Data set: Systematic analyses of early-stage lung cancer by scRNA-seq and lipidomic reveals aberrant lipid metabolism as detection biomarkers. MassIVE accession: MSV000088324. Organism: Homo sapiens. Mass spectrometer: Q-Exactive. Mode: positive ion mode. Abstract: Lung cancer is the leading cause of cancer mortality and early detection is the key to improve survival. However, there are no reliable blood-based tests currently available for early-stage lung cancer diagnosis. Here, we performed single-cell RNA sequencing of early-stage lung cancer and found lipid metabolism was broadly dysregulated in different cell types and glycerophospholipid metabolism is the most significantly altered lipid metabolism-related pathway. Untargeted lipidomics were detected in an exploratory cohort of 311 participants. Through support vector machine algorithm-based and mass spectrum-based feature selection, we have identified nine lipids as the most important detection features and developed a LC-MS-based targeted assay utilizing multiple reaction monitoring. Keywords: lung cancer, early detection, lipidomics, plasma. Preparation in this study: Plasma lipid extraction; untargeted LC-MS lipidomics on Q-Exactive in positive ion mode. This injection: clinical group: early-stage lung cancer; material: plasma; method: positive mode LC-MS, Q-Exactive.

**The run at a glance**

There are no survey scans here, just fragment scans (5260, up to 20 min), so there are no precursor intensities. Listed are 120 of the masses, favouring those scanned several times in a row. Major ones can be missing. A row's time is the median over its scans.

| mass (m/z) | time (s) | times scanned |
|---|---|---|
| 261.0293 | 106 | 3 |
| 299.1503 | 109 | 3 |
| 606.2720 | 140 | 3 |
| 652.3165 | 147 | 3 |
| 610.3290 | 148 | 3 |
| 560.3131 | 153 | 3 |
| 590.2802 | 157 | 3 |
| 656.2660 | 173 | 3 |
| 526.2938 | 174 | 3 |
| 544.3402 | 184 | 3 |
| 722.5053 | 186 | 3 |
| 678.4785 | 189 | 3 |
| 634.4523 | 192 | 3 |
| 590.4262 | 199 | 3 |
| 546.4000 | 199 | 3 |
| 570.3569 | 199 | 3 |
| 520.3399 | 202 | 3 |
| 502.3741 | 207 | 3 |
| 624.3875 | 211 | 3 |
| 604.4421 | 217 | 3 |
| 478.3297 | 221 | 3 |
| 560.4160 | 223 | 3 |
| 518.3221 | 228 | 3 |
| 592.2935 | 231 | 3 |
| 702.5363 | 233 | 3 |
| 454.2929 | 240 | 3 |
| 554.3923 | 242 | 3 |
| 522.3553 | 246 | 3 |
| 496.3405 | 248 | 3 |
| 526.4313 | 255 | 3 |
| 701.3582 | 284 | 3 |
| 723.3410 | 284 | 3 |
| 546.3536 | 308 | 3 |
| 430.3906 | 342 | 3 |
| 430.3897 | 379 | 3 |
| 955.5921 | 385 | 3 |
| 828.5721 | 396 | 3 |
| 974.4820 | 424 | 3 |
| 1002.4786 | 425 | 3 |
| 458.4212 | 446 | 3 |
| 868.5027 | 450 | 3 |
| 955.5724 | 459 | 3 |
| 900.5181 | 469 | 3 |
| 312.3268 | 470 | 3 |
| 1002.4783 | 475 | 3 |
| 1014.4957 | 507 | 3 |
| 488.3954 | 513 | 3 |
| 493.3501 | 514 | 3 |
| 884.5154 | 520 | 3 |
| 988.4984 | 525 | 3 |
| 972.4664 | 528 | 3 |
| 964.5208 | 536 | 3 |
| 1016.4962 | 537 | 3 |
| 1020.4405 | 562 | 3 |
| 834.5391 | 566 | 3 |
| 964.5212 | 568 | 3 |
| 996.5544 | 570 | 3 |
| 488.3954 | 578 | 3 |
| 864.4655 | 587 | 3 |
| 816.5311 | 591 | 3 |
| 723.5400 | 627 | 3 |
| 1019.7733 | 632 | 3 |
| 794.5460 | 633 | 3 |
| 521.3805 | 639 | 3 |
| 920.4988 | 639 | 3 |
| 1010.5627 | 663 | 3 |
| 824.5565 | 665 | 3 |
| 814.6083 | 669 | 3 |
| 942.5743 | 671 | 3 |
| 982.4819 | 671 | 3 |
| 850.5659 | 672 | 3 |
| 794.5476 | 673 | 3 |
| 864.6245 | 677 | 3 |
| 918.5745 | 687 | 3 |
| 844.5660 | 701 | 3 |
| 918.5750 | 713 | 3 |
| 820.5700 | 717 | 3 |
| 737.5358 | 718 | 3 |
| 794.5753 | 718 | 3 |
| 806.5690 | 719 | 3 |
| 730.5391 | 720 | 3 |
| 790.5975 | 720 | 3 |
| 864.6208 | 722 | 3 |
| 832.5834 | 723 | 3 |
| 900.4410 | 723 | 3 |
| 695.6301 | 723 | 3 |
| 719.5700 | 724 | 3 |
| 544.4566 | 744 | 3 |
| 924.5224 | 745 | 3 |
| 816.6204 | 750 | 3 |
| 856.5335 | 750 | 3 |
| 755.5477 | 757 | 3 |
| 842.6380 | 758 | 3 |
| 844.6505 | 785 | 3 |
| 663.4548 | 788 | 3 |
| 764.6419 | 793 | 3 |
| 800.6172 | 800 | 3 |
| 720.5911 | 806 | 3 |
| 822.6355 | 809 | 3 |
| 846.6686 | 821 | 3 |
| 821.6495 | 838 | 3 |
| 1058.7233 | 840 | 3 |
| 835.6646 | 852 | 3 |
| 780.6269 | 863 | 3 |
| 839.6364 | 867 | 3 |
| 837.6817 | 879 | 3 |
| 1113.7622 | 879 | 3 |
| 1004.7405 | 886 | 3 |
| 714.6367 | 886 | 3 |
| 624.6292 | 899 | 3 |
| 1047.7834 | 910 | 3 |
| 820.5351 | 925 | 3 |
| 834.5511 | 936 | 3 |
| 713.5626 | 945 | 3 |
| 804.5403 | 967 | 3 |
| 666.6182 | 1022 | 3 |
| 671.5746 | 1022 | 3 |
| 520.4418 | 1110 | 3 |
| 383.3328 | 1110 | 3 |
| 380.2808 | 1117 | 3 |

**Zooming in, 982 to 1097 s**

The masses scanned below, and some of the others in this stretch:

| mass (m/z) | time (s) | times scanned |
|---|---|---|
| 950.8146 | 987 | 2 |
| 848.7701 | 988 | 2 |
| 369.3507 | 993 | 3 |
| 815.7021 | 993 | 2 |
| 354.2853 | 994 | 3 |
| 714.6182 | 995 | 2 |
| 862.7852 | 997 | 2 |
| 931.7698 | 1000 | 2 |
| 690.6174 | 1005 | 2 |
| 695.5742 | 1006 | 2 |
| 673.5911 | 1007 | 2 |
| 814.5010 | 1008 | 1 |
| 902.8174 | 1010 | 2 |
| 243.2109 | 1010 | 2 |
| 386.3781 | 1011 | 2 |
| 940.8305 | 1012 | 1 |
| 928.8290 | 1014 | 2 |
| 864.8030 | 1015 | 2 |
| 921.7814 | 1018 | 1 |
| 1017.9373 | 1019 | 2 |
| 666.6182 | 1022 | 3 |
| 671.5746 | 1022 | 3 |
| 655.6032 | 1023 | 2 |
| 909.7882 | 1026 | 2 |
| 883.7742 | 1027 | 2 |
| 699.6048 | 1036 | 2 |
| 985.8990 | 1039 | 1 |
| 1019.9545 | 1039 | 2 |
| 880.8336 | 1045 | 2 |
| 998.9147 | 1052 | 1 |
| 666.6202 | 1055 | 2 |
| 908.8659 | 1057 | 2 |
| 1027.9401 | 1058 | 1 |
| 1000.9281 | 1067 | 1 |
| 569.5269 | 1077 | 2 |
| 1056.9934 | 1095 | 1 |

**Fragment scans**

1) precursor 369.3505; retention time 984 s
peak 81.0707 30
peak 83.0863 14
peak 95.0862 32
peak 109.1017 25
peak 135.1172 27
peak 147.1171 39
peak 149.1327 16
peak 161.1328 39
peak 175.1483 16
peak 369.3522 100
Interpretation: Assigned ions: 161.1328 C12H17+, 147.1171 C11H15+, 95.0862 C7H11+, 81.0707 C6H9+. The ion is C27H45+.

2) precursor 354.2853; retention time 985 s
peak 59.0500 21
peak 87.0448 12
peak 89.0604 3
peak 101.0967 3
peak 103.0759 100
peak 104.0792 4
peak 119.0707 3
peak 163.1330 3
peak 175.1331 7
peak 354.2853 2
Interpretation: Fragment formulas: 175.1331 C9H19O3+, 103.0759 C5H11O2+, 87.0448 C4H7O2+, 59.0500 C3H7O+. C17H40NO6+; most likely C17H36O6 as [M+NH4]+. No structure assigned.
Candidates for C17H36O6 [M+NH4]+, with the chance of each: CCCCOCCOCCOCOCCOCCOCCCC 0.42; other 0.58

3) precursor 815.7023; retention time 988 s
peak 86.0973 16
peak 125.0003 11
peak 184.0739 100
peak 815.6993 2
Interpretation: Assigned product ions: 125.0003 C2H6O4P+, 86.0973 C5H12N+. SM 42:1;O2, C47H95N2O6P, [M+H]+; sphingomyelin by its class-specific fragments.

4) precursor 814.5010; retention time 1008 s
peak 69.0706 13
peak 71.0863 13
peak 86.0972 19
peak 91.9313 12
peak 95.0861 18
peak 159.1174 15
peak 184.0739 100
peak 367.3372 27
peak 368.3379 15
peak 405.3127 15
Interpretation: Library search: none. Formula: undetermined. By mass alone: 159.1174 C12H15+, 95.0861 C7H11+, 86.0972 C5H12N+, 71.0863 C5H11+, 69.0706 C5H9+.

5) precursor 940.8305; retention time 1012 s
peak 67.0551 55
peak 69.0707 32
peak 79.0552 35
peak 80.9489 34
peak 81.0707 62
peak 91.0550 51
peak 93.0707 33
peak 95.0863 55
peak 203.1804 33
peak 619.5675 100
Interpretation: Assigned product ions: 619.5675 C40H75O4+, 95.0863 C7H11+, 81.0707 C6H9+. triacylglycerol; TG 57:5; C60H106O6; [M+NH4]+.

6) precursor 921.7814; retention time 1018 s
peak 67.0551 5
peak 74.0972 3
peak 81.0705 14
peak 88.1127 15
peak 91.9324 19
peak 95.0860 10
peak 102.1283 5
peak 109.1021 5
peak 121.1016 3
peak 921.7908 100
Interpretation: Ion formula probably C55H105N2O8+. This scan alone may not settle the call.

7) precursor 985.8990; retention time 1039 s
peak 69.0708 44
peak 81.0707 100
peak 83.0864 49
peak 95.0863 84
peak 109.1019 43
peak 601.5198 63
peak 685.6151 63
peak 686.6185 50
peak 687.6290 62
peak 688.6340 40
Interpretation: Ion formula probably C63H118NO6+.

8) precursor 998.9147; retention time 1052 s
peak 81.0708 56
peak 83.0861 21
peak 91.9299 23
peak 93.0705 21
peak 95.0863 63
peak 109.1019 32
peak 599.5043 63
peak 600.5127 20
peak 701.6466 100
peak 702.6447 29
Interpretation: Fragments: 702.6447 C45H84NO4+, 701.6466 C46H85O4+, 599.5043 C39H67O4+, 109.1019 C8H13+, 95.0863 C7H11+, 81.0708 C6H9+. The ion is C64H120NO6+.

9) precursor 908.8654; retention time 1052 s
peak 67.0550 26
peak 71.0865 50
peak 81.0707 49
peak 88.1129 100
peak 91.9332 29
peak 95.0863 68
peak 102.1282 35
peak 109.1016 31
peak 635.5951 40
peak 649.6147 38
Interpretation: Assigned product ions: 95.0863 C7H11+, 71.0865 C5H11+. Ion formula probably C57H114NO6+. Likely class: Glycerolipids.

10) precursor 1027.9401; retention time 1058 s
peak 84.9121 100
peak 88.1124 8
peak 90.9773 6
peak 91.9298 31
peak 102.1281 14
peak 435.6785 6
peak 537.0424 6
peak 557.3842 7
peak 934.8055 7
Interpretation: Ion formula probably C65H123N2O6+. This ion alone may not settle the call. Much of the strong signal is not assigned to this ion.

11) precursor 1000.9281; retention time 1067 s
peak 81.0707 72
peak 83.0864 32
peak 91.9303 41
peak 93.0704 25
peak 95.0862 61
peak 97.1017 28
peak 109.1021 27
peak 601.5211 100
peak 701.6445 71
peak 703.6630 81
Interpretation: Fragments: 703.6630 C46H87O4+, 701.6445 C46H85O4+, 601.5211 C39H69O4+, 95.0862 C7H11+, 83.0864 C6H11+, 81.0707 C6H9+. The ion is C64H122NO6+.

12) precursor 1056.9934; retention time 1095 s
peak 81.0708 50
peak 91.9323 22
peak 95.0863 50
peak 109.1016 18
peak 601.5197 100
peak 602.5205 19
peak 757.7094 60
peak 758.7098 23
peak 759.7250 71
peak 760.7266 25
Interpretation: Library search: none. Formula: undetermined. By mass alone: 109.1016 C8H13+, 95.0863 C7H11+, 81.0708 C6H9+.

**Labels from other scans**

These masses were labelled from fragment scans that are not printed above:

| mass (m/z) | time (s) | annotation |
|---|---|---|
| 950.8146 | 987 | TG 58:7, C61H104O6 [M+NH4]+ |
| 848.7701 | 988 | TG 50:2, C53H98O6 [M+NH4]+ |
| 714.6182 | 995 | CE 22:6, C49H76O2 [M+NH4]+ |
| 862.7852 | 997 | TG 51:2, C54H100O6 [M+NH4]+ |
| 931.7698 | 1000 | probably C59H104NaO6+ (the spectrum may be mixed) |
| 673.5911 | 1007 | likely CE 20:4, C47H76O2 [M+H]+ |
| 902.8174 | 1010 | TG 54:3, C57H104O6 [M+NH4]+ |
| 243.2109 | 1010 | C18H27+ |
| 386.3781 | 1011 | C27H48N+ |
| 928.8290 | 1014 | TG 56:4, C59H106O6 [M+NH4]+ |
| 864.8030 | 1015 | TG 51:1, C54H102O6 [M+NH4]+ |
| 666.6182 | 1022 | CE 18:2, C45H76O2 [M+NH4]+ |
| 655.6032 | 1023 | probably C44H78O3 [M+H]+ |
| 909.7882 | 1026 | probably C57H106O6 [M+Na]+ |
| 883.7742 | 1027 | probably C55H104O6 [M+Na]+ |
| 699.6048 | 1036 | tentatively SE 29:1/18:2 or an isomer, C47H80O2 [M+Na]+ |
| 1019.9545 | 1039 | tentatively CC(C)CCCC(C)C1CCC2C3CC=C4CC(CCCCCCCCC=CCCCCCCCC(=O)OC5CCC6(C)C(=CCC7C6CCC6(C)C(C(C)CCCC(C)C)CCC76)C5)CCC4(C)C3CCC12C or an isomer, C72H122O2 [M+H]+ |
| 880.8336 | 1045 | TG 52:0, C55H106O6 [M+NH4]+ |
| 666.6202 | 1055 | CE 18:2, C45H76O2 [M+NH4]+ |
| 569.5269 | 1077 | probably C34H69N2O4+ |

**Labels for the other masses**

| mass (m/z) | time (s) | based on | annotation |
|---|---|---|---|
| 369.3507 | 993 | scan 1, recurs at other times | C27H45+ (perhaps background, or a peak's tail) |
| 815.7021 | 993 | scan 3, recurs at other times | SM 42:1;O2, C47H95N2O6P [M+H]+ (perhaps background, or a peak's tail) |
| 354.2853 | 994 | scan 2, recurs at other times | probably C17H36O6 [M+NH4]+ (perhaps background, or a peak's tail) |
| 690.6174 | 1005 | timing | probably [M+NH4]+ of the molecule that gives 673.5911 (likely CE 20:4) |
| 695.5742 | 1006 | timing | probably [M+Na]+ of the molecule that gives 673.5911 (likely CE 20:4) |
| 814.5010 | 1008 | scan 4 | unlabelled |
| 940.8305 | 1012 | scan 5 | TG 57:5, C60H106O6 [M+NH4]+ |
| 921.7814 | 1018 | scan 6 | tentatively C55H105N2O8+ |
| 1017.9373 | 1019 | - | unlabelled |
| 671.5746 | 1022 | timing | probably [M+Na]+ of the molecule that gives 666.6182 (CE 18:2) |
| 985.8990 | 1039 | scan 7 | perhaps an isotope peak of C63H118NO6+ |
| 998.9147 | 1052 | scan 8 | C64H120NO6+ |
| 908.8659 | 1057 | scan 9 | tentatively C57H114NO6+ |
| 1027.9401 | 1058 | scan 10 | tentatively C65H123N2O6+ (the spectrum may be mixed) |
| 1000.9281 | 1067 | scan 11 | C64H122NO6+ |
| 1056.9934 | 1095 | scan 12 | unlabelled |

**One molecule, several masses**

- At 1007 s, 3 masses probably come from one molecule, likely CE 20:4 (C47H76O2): 673.5911 [M+H]+, 695.5742 [M+Na]+ and 690.6174 [M+NH4]+.
- At 1022 s, 2 masses probably come from one molecule, CE 18:2 (C45H76O2): 666.6182 [M+NH4]+ and 671.5746 [M+Na]+.